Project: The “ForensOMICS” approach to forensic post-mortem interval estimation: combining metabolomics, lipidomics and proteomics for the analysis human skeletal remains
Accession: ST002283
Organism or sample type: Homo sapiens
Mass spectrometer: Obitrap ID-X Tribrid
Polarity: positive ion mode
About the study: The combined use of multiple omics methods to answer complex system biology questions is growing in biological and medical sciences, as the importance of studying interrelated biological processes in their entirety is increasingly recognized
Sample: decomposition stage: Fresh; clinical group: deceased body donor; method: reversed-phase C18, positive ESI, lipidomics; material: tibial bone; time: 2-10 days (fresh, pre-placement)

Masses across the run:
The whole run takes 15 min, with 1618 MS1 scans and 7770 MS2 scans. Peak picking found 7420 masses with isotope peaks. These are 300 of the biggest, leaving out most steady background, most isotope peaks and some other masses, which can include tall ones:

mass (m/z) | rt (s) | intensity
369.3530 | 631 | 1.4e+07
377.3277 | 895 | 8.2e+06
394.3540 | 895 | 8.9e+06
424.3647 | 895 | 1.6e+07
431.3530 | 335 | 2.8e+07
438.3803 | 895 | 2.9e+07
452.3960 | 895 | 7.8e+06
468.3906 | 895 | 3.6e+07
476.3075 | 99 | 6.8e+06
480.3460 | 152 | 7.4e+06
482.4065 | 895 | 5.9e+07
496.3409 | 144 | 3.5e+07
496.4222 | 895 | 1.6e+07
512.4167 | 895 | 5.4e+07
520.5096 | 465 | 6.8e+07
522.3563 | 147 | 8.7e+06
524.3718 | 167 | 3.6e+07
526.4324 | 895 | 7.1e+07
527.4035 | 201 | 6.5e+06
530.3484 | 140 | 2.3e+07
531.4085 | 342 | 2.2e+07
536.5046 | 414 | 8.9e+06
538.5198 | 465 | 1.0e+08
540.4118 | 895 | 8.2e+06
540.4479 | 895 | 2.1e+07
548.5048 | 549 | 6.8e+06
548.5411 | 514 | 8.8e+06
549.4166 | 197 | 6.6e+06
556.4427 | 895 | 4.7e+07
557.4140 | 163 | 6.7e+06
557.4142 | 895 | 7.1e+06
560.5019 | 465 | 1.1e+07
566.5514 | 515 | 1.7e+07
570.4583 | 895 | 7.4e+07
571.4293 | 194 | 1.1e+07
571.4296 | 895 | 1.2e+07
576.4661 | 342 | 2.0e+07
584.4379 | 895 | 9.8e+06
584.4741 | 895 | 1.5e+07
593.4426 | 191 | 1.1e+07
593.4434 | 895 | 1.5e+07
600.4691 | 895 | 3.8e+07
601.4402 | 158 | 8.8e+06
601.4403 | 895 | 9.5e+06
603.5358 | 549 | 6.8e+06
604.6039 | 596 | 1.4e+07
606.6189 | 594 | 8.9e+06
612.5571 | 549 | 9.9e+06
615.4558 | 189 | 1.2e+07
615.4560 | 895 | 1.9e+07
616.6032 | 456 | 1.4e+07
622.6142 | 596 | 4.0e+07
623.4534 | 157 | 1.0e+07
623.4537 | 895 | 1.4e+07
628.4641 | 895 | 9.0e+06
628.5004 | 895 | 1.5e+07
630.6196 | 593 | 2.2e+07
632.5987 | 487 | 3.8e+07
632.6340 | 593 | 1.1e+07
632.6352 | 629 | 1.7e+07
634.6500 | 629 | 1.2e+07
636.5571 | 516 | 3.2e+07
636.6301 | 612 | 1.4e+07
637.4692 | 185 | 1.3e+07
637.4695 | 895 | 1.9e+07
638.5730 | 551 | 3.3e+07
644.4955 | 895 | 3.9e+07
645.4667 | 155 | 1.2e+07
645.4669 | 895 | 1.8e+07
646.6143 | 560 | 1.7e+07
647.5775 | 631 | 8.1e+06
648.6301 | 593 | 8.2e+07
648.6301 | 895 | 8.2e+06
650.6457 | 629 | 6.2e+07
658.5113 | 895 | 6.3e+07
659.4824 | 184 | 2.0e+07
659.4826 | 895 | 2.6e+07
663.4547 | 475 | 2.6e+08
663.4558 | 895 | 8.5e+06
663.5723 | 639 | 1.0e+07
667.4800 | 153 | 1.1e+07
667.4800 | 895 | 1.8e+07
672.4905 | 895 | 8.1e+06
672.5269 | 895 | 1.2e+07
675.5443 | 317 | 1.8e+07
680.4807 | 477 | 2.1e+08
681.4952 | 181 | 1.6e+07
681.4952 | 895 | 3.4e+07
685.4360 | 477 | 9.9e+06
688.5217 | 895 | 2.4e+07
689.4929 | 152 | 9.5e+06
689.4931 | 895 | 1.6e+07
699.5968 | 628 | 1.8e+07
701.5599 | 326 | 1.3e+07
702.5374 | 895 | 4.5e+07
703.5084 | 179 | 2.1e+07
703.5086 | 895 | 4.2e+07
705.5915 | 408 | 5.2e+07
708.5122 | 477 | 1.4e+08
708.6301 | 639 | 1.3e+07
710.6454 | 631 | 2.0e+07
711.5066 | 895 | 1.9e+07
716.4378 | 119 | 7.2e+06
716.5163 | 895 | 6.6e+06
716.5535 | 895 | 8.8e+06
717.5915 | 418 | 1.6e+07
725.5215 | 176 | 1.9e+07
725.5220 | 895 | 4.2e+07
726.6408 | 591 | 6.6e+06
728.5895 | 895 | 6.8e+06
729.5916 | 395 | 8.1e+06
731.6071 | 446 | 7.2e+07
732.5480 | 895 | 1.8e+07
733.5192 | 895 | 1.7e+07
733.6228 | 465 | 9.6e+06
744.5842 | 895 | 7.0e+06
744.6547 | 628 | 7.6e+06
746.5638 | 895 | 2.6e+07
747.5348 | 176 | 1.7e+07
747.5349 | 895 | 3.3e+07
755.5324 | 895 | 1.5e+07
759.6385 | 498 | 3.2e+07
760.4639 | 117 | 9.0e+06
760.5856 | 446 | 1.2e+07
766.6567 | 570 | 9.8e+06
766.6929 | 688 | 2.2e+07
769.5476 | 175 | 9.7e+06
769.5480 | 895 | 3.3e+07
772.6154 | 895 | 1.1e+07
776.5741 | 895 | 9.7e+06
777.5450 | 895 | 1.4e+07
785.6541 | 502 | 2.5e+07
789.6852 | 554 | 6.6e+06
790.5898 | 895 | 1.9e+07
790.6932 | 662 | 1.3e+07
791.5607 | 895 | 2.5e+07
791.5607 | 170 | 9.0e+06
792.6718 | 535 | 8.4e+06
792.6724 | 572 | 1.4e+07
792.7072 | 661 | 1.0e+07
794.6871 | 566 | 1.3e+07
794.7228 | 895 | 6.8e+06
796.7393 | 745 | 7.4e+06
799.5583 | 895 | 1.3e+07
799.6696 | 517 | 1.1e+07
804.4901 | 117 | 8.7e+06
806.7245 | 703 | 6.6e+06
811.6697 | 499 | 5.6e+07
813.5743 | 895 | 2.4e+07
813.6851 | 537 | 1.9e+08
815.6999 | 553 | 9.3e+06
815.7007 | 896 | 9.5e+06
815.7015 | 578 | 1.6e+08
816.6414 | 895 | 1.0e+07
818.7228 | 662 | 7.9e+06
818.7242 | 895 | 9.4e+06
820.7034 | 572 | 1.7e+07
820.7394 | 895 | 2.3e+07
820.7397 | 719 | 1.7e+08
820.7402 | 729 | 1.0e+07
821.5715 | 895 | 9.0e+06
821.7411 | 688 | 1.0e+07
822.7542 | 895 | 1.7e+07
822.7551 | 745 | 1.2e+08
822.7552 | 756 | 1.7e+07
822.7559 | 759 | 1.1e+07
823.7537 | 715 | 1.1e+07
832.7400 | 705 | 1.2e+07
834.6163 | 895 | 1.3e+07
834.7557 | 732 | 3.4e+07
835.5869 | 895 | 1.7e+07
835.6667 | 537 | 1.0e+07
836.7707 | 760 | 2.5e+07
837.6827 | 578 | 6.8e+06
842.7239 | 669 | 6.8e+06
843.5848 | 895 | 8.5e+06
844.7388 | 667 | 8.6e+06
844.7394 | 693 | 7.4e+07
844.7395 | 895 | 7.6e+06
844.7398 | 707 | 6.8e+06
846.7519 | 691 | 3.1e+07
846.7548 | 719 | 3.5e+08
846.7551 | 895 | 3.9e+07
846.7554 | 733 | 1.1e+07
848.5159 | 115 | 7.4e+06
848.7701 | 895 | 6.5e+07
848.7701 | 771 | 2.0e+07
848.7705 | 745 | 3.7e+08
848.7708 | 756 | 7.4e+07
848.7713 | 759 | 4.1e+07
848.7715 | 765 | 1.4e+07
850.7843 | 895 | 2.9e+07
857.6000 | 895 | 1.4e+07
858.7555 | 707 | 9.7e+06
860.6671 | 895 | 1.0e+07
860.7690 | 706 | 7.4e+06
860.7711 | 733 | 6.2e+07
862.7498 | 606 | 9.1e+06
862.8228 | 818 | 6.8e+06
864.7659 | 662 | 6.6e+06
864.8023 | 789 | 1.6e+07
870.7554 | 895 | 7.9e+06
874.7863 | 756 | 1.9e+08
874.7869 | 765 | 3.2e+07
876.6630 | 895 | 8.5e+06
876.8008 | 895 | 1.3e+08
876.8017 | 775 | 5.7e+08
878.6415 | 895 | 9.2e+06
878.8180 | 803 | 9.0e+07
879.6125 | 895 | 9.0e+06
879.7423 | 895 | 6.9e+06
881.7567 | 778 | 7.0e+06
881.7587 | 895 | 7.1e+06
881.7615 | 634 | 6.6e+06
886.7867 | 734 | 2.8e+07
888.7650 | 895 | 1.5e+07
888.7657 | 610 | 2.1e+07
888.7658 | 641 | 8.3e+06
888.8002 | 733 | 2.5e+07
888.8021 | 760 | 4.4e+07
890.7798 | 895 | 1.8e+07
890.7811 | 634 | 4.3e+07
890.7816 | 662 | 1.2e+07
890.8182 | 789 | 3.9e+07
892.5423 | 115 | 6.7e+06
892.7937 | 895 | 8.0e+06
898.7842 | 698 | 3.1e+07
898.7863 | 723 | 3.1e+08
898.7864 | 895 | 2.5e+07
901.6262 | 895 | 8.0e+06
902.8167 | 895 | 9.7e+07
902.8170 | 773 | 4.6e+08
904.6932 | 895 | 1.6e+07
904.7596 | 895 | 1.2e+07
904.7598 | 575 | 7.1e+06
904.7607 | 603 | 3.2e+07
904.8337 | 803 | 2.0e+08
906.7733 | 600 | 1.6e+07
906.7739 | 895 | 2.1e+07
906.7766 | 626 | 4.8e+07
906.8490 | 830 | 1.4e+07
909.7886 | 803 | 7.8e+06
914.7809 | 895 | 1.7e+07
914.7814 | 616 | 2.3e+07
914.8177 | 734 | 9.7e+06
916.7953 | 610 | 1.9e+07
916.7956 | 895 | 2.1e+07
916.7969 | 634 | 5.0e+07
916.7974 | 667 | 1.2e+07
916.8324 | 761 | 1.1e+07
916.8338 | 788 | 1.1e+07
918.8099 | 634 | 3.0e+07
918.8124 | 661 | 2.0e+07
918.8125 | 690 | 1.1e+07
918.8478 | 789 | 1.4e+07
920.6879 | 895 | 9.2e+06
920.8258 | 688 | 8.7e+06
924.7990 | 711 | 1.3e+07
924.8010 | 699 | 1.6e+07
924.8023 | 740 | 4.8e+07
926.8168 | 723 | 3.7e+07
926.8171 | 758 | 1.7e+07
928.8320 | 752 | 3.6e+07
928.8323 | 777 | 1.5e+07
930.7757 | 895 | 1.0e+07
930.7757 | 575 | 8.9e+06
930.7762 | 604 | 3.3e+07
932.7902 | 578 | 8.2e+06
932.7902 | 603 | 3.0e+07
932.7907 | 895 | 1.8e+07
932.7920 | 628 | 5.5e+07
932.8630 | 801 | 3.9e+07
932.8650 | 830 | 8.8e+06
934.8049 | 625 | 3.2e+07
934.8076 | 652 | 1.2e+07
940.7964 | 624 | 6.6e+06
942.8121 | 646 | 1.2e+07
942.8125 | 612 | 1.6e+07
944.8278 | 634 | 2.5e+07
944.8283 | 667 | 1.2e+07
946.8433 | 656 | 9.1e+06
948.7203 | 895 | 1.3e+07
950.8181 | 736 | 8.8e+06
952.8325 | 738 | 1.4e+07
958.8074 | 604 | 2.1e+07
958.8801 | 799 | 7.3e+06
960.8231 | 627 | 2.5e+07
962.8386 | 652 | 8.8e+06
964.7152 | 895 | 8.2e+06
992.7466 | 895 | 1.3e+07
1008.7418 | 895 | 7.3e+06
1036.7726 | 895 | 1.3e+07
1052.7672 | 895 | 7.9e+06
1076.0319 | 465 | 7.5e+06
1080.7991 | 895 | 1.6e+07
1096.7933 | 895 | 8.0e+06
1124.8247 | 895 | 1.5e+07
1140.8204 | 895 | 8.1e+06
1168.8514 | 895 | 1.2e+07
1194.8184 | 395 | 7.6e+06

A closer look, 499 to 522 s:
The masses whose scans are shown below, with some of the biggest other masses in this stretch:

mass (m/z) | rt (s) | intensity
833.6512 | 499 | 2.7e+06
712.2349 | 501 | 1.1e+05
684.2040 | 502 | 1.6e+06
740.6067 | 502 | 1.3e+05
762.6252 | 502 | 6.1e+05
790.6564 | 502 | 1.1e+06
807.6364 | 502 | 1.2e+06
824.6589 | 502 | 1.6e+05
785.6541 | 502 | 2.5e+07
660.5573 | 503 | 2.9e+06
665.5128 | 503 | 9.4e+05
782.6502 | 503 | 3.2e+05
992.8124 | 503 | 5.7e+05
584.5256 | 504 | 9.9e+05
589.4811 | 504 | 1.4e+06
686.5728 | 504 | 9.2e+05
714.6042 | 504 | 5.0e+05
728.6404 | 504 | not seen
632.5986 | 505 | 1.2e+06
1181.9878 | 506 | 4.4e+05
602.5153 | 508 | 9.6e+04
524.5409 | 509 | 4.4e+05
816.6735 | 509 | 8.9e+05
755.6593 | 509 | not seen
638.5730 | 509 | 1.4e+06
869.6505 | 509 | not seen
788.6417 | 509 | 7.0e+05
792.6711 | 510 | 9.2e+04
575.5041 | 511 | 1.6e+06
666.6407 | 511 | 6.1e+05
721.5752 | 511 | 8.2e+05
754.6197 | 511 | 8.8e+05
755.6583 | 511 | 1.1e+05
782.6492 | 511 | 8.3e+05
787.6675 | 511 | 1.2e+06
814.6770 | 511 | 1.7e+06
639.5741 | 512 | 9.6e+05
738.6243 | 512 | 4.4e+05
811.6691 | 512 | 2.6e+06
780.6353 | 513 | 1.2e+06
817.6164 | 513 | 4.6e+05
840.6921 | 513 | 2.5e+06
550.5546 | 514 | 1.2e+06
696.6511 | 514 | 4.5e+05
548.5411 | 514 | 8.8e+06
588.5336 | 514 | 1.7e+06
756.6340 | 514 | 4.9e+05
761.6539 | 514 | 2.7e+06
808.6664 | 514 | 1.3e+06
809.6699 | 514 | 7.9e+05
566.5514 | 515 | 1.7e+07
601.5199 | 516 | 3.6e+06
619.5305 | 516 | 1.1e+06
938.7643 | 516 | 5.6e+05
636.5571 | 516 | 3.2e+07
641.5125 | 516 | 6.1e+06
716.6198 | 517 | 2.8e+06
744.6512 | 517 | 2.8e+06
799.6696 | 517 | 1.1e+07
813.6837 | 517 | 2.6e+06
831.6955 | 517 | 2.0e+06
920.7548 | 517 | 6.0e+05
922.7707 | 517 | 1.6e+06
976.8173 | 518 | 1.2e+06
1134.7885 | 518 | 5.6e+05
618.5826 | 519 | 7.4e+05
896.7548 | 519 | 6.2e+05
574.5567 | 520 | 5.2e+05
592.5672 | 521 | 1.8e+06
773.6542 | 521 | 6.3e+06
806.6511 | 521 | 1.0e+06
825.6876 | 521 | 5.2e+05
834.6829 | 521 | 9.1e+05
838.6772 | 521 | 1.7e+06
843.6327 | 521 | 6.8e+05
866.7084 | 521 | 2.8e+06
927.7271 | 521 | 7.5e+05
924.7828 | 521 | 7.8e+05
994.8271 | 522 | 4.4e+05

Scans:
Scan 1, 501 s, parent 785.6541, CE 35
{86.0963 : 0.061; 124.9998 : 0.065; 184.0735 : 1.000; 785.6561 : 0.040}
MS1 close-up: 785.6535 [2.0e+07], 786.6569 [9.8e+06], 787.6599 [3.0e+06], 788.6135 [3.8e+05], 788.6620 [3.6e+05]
Lipid SM 40:2;O2 (C45H89N2O6P, [M+H]+); chains and positions are not fixed.
Peaks: 86.0963 = C5H12N+; 124.9998 = C2H6O4P+; 184.0735 = C5H15NO4P+; 785.6561 = C45H90N2O6P+ precursor

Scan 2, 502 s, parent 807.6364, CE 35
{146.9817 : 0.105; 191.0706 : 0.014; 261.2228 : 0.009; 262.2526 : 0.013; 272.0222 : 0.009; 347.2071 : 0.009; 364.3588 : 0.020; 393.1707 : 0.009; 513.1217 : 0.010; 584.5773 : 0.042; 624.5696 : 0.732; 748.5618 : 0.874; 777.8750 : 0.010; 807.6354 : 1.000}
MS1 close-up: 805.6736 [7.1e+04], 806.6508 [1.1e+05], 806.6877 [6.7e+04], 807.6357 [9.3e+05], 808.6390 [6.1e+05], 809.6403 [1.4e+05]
Appears at about the same time as scan 1, and the two masses fit one molecule, C45H89N2O6P, as [M+H]+ there and [M+Na]+ here. A weak lead: SM 40:2;O2, C45H89N2O6P, [M+Na]+.
Peaks: 146.9817 = C2H5NaO4P+; 584.5773 = C40H74NO+; 748.5618 = C42H80NNaO6P+ (C3H9N lost); 807.6354 = C45H89N2NaO6P+ precursor

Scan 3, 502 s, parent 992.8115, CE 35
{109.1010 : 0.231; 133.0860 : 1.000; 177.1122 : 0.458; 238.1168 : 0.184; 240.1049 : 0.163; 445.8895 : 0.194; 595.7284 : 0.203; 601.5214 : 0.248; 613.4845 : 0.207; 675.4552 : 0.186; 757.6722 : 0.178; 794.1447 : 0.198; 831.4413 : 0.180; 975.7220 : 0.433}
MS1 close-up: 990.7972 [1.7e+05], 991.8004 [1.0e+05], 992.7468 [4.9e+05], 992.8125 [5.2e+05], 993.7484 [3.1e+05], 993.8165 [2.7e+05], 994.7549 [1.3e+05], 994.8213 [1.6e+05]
Low-mass fragments fit 109.1010 C8H13+. No formula scored well. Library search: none.

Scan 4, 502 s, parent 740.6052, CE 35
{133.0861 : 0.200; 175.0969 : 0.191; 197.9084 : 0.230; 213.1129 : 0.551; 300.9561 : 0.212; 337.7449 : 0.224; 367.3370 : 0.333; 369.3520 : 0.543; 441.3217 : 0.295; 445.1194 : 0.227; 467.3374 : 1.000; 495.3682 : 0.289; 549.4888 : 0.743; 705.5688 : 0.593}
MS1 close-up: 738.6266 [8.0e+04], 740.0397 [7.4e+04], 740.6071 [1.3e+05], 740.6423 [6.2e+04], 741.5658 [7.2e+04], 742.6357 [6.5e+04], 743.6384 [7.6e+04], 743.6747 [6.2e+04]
Ion formula probably C43H82NO8+. The spectrum may be mixed.
Peaks: 175.0969 = C8H15O4+; 213.1129 = C11H17O4+; 367.3370 = C27H43+; 369.3520 = C27H45+; 441.3217 = C25H45O6+; 467.3374 = C27H47O6+; 495.3682 = C29H51O6+; 549.4888 = C35H65O4+ (C8H17NO4 lost); 705.5688 = C43H77O7+ (H2O + NH3 lost)

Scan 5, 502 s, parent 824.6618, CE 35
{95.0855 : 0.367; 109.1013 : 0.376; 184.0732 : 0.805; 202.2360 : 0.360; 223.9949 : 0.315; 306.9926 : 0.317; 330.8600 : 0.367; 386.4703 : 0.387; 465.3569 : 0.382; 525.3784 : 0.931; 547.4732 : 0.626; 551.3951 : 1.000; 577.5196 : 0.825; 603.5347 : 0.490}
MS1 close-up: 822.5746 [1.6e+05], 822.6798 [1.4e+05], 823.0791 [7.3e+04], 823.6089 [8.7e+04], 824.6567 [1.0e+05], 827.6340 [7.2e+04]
Low-mass fragments fit 109.1013 C8H13+, 95.0855 C7H11+. No formula scored well. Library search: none.

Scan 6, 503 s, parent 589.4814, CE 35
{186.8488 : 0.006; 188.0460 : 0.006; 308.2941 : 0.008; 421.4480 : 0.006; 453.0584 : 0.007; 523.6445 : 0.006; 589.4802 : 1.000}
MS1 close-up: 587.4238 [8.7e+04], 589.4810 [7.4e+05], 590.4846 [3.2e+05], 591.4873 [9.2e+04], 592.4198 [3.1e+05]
Composition C35H66NaO5+; not identified further. This ion alone may not settle the call.

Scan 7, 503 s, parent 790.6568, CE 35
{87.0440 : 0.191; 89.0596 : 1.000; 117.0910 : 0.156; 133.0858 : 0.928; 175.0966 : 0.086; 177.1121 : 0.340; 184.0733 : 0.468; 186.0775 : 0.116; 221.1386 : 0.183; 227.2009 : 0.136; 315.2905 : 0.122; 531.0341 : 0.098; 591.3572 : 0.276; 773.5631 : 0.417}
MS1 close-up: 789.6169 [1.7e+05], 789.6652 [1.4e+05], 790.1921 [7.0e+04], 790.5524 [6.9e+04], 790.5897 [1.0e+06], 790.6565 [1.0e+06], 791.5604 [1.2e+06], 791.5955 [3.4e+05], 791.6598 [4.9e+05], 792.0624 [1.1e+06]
Low-mass fragments fit 117.0910 C6H13O2+, 89.0596 C4H9O2+, 87.0440 C4H7O2+. Commonly read as 89.0596 (polyethylene glycol unit), though other structures fit. No formula scored well. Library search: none. The spectrum may be mixed.

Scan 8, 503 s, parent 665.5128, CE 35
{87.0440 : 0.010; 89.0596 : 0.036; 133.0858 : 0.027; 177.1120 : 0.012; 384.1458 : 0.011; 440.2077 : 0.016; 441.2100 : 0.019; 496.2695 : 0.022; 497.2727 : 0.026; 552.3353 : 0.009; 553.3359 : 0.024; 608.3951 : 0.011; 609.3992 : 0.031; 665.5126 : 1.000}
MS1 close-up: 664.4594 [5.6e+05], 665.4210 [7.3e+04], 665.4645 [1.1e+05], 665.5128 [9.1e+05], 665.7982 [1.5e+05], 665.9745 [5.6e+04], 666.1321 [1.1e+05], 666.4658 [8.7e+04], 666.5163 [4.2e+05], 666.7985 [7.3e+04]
Composition C41H70NaO5+; not identified further. This ion alone may not settle the call.

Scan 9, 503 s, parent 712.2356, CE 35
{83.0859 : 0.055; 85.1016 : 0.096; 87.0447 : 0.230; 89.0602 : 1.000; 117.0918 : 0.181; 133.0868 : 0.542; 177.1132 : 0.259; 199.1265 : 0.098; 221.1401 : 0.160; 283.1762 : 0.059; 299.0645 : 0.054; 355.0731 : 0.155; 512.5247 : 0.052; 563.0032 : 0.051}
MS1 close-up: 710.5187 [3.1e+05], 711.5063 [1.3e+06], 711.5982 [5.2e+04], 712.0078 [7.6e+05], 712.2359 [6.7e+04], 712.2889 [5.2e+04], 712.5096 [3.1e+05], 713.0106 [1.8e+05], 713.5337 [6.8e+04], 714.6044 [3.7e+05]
Low-mass fragments fit 89.0602 C4H9O2+, 85.1016 C6H13+, 83.0859 C6H11+. Commonly read as 89.0602 (polyethylene glycol unit), though other structures fit. No formula scored well. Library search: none. The spectrum may be mixed.

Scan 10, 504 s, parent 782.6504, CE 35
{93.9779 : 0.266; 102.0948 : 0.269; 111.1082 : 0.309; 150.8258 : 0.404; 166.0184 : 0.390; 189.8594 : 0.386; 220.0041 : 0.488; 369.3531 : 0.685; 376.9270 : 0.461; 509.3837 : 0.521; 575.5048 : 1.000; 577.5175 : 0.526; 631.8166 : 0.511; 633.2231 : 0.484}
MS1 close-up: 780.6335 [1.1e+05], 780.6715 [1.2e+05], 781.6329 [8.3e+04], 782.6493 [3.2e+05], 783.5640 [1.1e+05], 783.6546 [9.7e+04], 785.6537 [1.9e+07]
Ion formula probably C46H88NO8+. This scan alone may not settle the call.

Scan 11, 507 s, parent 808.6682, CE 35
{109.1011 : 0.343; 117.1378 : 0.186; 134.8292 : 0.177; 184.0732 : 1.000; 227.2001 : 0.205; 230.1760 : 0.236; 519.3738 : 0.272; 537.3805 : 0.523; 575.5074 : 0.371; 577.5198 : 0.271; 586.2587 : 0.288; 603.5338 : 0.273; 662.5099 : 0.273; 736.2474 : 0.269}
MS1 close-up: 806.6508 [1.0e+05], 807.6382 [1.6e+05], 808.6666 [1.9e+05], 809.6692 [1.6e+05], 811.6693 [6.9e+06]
Low-mass fragments fit 109.1011 C8H13+. No formula scored well. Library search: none.

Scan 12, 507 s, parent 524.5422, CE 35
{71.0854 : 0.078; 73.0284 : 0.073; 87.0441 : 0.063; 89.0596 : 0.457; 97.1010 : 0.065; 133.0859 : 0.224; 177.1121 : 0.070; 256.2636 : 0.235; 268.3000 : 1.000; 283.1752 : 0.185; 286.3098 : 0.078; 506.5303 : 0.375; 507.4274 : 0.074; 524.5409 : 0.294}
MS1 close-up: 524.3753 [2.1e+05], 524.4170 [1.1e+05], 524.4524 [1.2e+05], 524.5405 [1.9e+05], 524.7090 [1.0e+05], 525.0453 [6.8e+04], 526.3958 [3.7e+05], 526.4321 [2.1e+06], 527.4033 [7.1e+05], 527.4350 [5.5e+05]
C34H70NO2+; most likely C34H69NO2 as [M+H]+. No structure assigned. This scan alone may not settle the call. The spectrum may be mixed.
Peaks: 71.0854 = C5H11+; 73.0284 = C3H5O2+; 87.0441 = C4H7O2+; 97.1010 = C7H13+; 256.2636 = C16H34NO+; 268.3000 = C18H38N+; 286.3098 = C18H40NO+; 506.5303 = C34H68NO+ (H2O lost); 524.5409 = C34H70NO2+ precursor

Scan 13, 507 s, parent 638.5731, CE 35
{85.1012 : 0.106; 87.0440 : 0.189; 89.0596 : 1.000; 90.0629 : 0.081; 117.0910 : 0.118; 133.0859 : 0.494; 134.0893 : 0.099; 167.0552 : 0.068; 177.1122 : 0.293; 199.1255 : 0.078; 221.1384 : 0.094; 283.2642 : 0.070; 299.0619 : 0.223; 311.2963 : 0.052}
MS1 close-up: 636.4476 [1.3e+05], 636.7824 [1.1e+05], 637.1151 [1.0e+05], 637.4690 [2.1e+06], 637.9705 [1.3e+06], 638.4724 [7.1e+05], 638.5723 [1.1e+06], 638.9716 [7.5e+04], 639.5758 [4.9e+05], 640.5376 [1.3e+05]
C39H76NO5+; most likely C39H72O5 as [M+NH4]+. No structure assigned. The spectrum may be mixed.
Peaks: 85.1012 = C6H13+; 87.0440 = C4H7O2+; 117.0910 = C6H13O2+; 283.2642 = C18H35O2+

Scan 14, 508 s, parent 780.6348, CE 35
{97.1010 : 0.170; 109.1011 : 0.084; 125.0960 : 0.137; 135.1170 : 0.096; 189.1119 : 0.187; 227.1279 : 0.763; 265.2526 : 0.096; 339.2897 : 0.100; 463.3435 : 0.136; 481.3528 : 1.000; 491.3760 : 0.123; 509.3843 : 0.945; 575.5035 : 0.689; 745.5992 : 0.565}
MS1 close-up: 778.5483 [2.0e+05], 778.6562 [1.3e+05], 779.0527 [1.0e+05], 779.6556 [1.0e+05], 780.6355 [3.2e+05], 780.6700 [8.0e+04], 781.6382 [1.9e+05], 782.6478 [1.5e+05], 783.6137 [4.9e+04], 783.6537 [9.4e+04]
Ion formula probably C46H86NO8+.
Peaks: 97.1010 = C7H13+; 109.1011 = C8H13+; 125.0960 = C8H13O+; 135.1170 = C10H15+; 189.1119 = C9H17O4+; 227.1279 = C12H19O4+; 265.2526 = C18H33O+; 339.2897 = C21H39O3+; 463.3435 = C28H47O5+; 481.3528 = C28H49O6+; 509.3843 = C30H53O6+; 575.5035 = C37H67O4+; 745.5992 = C46H81O7+ (H2O + NH3 lost)

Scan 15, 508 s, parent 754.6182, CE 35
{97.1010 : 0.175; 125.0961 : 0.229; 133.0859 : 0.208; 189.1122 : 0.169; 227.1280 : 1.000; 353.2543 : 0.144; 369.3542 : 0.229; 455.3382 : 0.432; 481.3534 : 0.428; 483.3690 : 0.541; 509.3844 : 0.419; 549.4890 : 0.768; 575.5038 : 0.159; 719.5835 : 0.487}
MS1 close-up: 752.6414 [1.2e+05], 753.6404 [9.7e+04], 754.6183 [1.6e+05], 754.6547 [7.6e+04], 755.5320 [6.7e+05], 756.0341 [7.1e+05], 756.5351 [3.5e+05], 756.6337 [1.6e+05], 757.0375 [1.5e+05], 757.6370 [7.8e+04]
Ion formula probably C44H84NO8+.
Peaks: 97.1010 = C7H13+; 125.0961 = C8H13O+; 189.1122 = C9H17O4+; 227.1280 = C12H19O4+; 353.2543 = C17H37O7+; 455.3382 = C26H47O6+; 481.3534 = C28H49O6+; 483.3690 = C28H51O6+; 509.3844 = C30H53O6+; 549.4890 = C35H65O4+; 575.5038 = C37H67O4+ (C7H17NO4 lost); 719.5835 = C44H79O7+ (H2O + NH3 lost)

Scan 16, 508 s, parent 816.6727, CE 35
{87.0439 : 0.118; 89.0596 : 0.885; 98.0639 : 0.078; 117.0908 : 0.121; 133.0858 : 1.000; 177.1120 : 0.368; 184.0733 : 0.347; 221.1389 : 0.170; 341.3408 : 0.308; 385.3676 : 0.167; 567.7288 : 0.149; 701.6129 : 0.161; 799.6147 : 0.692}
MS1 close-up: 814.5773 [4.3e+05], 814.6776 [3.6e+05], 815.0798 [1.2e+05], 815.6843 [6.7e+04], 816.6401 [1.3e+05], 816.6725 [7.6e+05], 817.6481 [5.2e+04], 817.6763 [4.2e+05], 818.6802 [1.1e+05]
Low-mass fragments fit 117.0908 C6H13O2+, 89.0596 C4H9O2+, 87.0439 C4H7O2+. Commonly read as 89.0596 (polyethylene glycol unit), though other structures fit. No formula scored well. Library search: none.

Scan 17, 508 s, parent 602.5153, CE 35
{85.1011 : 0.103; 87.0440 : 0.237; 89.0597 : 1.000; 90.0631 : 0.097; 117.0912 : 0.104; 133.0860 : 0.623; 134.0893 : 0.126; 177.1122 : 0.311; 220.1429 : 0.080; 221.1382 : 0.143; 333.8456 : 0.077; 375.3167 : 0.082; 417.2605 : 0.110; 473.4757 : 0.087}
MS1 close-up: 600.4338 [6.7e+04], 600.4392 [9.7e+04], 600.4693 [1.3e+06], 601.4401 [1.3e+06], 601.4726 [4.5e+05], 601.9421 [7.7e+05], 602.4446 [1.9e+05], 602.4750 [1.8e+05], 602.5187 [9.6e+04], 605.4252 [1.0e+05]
Low-mass fragments fit 117.0912 C6H13O2+, 89.0597 C4H9O2+, 87.0440 C4H7O2+, 85.1011 C6H13+. Commonly read as 89.0597 (polyethylene glycol unit), though other structures fit. No formula scored well. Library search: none. The spectrum may be mixed.

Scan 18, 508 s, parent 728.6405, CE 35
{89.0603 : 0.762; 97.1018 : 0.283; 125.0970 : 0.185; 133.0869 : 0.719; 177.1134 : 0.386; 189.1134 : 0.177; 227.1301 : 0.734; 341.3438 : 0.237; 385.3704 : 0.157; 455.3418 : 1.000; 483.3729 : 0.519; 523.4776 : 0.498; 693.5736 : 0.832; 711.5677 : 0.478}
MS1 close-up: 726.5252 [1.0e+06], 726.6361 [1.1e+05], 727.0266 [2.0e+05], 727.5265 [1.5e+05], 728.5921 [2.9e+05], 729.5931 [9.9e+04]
No formula scored well. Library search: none.

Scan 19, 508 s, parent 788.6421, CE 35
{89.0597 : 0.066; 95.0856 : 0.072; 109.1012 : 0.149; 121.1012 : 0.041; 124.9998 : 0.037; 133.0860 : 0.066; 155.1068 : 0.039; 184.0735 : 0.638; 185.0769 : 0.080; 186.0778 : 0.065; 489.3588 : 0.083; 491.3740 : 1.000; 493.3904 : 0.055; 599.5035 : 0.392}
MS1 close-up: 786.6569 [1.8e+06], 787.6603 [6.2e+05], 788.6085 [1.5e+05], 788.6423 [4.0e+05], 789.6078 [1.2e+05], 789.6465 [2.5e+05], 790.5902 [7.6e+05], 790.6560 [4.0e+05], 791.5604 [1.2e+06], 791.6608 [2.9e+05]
Low-mass fragments fit 109.1012 C8H13+, 95.0856 C7H11+, 89.0597 C4H9O2+. No formula scored well. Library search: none.

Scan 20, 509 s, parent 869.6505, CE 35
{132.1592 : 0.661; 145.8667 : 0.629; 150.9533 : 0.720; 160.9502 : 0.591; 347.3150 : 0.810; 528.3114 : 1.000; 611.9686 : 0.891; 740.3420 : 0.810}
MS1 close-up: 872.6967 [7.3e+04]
Ion formula probably C51H90NaO9+. This scan alone may not settle the call.

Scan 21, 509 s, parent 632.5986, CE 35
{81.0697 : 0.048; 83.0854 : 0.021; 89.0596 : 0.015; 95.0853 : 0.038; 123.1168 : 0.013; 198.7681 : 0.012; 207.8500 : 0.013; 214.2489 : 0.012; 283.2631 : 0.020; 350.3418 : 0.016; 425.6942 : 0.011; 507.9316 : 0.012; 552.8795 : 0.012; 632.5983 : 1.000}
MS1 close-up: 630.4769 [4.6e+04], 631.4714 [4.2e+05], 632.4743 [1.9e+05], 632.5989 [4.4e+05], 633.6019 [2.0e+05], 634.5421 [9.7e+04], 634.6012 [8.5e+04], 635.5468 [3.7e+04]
Ion formula probably C41H78NO3+.
Chance of each structure: CCCCCC=CCC=CCCCCCCCCOCC(CN(C)C)OCC(C)OCCCCCC=CCC=CCCCCC as [M+H]+ (0.10); CCCCCC=CCC=CCCCCCCCCOCC(CN(C)C)OC(C)COCCCCCC=CCC=CCCCCC as [M+H]+ (0.09); C#CC(C)(CCCC(C)CCCC(C)CCCC(C)C)OC(=O)OC(C)(C#C)CCCC(C)CCCC(C)CCCC(C)C as [M+NH4]+ (0.03); something else (0.78)
Peaks: 81.0697 = C6H9+; 83.0854 = C6H11+; 95.0853 = C7H11+; 123.1168 = C9H15+; 283.2631 = C18H35O2+; 350.3418 = C23H44NO+; 632.5983 = C41H78NO3+ precursor

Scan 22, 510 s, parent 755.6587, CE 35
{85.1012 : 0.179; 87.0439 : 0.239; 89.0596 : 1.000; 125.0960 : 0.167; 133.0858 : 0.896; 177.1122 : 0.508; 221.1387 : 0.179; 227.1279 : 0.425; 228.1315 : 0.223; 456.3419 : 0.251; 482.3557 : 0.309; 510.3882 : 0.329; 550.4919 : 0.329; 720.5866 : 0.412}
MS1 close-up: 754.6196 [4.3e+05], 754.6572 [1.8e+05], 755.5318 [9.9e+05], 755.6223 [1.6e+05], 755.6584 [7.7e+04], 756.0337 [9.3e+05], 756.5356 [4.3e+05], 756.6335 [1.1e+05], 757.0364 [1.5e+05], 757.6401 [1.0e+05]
Low-mass fragments fit 125.0960 C8H13O+, 89.0596 C4H9O2+, 87.0439 C4H7O2+, 85.1012 C6H13+. Commonly read as 89.0596 (polyethylene glycol unit), though other structures fit. No formula scored well. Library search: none. The spectrum may be mixed.

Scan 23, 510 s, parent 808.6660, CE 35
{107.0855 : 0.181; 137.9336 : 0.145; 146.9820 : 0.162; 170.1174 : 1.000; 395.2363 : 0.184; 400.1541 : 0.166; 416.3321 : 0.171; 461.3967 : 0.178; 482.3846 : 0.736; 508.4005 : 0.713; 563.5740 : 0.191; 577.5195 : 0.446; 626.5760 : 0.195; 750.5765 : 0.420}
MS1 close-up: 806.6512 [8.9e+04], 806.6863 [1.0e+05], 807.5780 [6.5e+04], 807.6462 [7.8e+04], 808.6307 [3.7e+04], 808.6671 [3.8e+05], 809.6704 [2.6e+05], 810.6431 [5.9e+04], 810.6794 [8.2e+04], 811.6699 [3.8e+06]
Ion formula probably C48H90NO8+. This scan alone may not settle the call.
Peaks: 107.0855 = C8H11+; 170.1174 = C9H16NO2+; 416.3321 = C30H42N+; 482.3846 = C28H52NO5+; 508.4005 = C30H54NO5+; 563.5740 = C38H75O2+; 577.5195 = C37H69O4+; 626.5760 = C46H74+•

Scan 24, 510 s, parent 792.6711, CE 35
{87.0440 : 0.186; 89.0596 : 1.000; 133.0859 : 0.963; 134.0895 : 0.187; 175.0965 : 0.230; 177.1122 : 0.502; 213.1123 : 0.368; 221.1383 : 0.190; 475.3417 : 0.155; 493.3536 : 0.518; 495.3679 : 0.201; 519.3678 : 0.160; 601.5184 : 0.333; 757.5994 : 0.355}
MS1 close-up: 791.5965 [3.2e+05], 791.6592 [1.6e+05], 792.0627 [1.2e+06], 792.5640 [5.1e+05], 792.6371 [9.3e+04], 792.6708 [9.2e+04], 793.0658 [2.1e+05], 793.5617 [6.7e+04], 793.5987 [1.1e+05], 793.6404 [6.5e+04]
Ion formula probably C48H90NO7+. This ion alone may not settle the call. The spectrum may be mixed.
Peaks: 87.0440 = C4H7O2+; 175.0965 = C8H15O4+; 213.1123 = C11H17O4+; 493.3536 = C29H49O6+; 495.3679 = C29H51O6+; 601.5184 = C39H69O4+ (C9H21NO3 lost)

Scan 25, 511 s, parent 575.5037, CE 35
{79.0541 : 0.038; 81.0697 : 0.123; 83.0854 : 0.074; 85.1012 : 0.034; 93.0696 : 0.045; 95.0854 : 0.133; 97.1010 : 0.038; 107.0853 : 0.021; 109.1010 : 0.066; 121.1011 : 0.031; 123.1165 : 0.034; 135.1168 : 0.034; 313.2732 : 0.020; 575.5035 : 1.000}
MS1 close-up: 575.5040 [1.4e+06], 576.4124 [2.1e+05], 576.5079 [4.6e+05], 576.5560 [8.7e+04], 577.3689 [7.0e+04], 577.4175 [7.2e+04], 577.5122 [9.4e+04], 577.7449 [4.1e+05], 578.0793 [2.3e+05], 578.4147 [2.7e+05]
Elutes with scan 14, which has this ion among its fragments, so it may be a piece broken off in the ion source. From this scan alone: Composition C37H67O4+; not identified further. This scan alone may not settle the call.
Peaks: 79.0541 = C6H7+; 81.0697 = C6H9+; 83.0854 = C6H11+; 85.1012 = C6H13+; 93.0696 = C7H9+; 95.0854 = C7H11+; 97.1010 = C7H13+; 107.0853 = C8H11+; 109.1010 = C8H13+; 121.1011 = C9H13+; 123.1165 = C9H15+; 135.1168 = C10H15+; 313.2732 = C19H37O3+; 575.5035 = C37H67O4+ precursor

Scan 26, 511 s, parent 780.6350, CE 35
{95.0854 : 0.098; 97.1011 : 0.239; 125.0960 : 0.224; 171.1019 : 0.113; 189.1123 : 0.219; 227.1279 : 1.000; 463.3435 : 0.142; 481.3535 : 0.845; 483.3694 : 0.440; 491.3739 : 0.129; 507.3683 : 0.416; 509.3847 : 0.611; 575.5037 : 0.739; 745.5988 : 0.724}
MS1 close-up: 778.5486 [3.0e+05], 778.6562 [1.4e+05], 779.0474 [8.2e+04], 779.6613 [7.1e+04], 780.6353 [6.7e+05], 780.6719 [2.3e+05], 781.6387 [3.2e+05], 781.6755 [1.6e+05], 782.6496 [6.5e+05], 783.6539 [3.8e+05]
Ion formula probably C46H86NO8+.
Peaks: 95.0854 = C7H11+; 97.1011 = C7H13+; 125.0960 = C8H13O+; 171.1019 = C9H15O3+; 189.1123 = C9H17O4+; 227.1279 = C12H19O4+; 463.3435 = C28H47O5+; 481.3535 = C28H49O6+; 483.3694 = C28H51O6+; 491.3739 = C30H51O5+; 507.3683 = C30H51O6+; 509.3847 = C30H53O6+; 575.5037 = C37H67O4+; 745.5988 = C46H81O7+ (H2O + NH3 lost)

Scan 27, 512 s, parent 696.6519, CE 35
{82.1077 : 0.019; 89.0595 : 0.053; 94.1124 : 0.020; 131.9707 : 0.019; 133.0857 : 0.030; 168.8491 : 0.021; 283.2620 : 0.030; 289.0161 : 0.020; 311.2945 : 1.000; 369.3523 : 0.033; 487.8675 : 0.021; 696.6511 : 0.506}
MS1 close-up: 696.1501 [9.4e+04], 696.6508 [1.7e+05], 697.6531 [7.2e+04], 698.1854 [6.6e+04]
Ion formula probably C43H86NO5+.
Chance of each structure: 2-hydroxyethyl-methyl-bis(2-octadecanoyloxyethyl)azanium, CCCCCCCCCCCCCCCCCC(=O)OCC[N+](C)(CCO)CCOC(=O)CCCCCCCCCCCCCCCCC as [M]+ (0.43); CCCCCCCCCCCCCCCCCC(=O)OCCN(CCCO)CCOC(=O)CCCCCCCCCCCCCCCCC as [M+H]+ (0.05); something else (0.52)
Peaks: 311.2945 = C20H39O2+; 696.6511 = C43H86NO5+ precursor

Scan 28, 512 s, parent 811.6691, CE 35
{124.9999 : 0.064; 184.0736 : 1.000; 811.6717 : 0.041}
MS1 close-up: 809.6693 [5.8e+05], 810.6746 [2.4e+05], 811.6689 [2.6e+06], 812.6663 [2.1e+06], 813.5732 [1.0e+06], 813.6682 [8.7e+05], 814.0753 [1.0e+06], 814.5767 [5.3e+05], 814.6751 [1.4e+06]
C47H92N2O6P+; most likely C47H91N2O6P as [M+H]+. No structure assigned.
Peaks: 124.9999 = C2H6O4P+; 184.0736 = C5H15NO4P+; 811.6717 = C47H92N2O6P+ precursor

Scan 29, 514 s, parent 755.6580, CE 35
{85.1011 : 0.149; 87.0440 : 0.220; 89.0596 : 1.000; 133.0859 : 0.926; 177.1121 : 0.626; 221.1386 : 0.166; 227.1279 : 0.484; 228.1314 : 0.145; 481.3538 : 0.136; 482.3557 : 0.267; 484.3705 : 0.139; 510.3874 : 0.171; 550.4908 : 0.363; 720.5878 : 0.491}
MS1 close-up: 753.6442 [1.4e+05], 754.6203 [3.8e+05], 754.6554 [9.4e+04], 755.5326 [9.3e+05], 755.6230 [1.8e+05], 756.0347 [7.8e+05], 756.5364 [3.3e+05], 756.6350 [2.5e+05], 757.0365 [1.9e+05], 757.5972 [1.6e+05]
Low-mass fragments fit 89.0596 C4H9O2+, 87.0440 C4H7O2+, 85.1011 C6H13+. Commonly read as 89.0596 (polyethylene glycol unit), though other structures fit. No formula scored well. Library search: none.

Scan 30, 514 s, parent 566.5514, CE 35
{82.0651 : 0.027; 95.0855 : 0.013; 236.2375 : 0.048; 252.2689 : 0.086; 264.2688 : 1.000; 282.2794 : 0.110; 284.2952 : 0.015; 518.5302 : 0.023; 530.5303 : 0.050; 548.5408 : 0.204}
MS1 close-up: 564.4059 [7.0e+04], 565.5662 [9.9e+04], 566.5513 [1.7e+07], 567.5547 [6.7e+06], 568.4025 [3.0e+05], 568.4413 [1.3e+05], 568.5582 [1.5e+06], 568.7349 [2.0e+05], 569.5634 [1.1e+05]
Lipid: Cer 18:1;O2/18:0 (C36H71NO3, [M+H]+). Double-bond positions are not determined.
Peaks: 236.2375 = C16H30N+; 252.2689 = C17H34N+; 264.2688 = C18H34N+; 282.2794 = C18H36NO+; 530.5303 = C36H68NO+ (2 H2O lost); 548.5408 = C36H70NO2+ (H2O lost)

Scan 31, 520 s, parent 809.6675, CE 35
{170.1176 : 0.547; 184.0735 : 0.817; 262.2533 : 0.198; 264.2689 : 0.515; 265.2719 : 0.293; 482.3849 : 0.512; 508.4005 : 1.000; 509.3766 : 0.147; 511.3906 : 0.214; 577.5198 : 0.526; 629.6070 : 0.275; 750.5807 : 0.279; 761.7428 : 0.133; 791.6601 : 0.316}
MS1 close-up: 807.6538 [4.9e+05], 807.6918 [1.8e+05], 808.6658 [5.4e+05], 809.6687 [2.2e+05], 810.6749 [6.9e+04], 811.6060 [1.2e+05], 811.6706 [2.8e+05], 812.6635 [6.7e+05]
Low-mass fragments fit 170.1176 C9H16NO2+. No formula scored well. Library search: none.

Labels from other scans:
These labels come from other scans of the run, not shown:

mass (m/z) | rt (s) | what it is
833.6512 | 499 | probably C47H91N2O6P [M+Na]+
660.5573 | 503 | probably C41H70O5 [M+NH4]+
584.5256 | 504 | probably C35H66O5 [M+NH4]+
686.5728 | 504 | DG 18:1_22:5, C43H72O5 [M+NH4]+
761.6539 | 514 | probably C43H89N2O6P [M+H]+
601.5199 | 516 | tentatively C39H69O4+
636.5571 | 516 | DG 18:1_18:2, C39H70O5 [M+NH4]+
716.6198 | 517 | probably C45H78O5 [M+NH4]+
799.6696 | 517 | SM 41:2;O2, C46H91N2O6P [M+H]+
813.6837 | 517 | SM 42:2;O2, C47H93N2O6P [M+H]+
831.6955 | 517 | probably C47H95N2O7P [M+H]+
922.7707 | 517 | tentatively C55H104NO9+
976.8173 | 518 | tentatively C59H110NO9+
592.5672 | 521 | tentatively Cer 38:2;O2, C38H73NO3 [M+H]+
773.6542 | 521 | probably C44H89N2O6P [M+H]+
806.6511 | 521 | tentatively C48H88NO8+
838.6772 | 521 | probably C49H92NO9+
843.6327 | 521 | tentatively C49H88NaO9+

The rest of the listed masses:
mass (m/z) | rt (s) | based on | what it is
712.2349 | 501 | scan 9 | unlabelled
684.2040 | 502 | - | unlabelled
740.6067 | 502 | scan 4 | tentatively C43H82NO8+ (the spectrum may be mixed)
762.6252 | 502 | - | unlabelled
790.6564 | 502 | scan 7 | unlabelled
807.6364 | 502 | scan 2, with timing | probably [M+Na]+ of the molecule that gives 785.6541 (SM 40:2;O2)
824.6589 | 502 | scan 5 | unlabelled
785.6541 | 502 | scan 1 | SM 40:2;O2, C45H89N2O6P [M+H]+
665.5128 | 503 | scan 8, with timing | probably [M+Na]+ of the molecule that gives 660.5573 (C41H70O5)
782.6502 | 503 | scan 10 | tentatively C46H88NO8+
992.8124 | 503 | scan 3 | unlabelled
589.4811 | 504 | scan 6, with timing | probably [M+Na]+ of the molecule that gives 584.5256 (C35H66O5)
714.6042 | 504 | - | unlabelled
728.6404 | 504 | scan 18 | unlabelled
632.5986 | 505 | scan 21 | tentatively C41H78NO3+
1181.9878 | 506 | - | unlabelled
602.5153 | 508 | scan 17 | unlabelled
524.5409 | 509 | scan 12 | probably C34H69NO2 [M+H]+ (the spectrum may be mixed)
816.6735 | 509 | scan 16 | unlabelled
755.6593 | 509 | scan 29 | unlabelled
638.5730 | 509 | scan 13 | probably C39H72O5 [M+NH4]+ (the spectrum may be mixed)
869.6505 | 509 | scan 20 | tentatively C51H90NaO9+ (not in the survey scan, so doubtful)
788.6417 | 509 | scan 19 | unlabelled
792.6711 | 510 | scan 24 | tentatively C48H90NO7+ (the spectrum may be mixed)
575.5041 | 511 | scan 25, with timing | C37H67O4+, probably an in-source fragment of the molecule that gives 780.6353 (tentatively C46H86NO8+)
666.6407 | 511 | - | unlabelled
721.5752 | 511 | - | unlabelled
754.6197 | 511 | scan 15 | tentatively C44H84NO8+
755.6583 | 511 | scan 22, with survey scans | probably an isotope peak of 754.6556
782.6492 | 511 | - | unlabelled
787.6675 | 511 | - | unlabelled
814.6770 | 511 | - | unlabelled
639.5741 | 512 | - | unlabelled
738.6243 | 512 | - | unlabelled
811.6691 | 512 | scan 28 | probably C47H91N2O6P [M+H]+
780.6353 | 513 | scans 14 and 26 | tentatively C46H86NO8+
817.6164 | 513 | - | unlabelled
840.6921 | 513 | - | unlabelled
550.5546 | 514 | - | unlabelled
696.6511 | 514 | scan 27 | tentatively C43H86NO5+
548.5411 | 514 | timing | probably [M+H-H2O]+ of the molecule that gives 566.5514 (Cer 18:1;O2/18:0)
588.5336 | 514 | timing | probably [M+Na]+ of the molecule that gives 566.5514 (Cer 18:1;O2/18:0)
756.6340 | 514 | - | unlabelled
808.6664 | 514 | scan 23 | tentatively C48H90NO8+
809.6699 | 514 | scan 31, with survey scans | probably an isotope peak of 808.6664
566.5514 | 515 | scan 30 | Cer 18:1;O2/18:0, C36H71NO3 [M+H]+
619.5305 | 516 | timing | probably [M+H]+ of the molecule that gives 636.5571 (DG 18:1_18:2)
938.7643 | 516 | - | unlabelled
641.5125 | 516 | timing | probably [M+Na]+ of the molecule that gives 636.5571 (DG 18:1_18:2)
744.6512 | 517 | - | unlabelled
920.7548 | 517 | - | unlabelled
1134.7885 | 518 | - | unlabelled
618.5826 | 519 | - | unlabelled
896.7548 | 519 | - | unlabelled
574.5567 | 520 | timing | probably [M+H-H2O]+ of the molecule that gives 592.5672 (tentatively Cer 38:2;O2)
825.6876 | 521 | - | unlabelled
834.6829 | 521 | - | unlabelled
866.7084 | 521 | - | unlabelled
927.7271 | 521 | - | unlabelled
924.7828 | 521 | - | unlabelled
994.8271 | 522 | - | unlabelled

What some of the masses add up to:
- At 502 s, 2 masses probably come from one molecule, SM 40:2;O2 (C45H89N2O6P): 785.6541 [M+H]+ and 807.6364 [M+Na]+.
- At 503 s, 2 masses probably come from one molecule, C41H70O5: 660.5573 [M+NH4]+ and 665.5128 [M+Na]+.
- At 504 s, 2 masses probably come from one molecule, C35H66O5: 584.5256 [M+NH4]+ and 589.4811 [M+Na]+.
- At 515 s, 3 masses probably come from one molecule, Cer 18:1;O2/18:0 (C36H71NO3): 566.5514 [M+H]+, 588.5336 [M+Na]+ and 548.5411 [M+H-H2O]+.
- At 516 s, 3 masses probably come from one molecule, DG 18:1_18:2 (C39H70O5): 636.5571 [M+NH4]+, 619.5305 [M+H]+ and 641.5125 [M+Na]+.
- At 521 s, 2 masses probably come from one molecule, tentatively Cer 38:2;O2 (C38H73NO3): 592.5672 [M+H]+ and 574.5567 [M+H-H2O]+.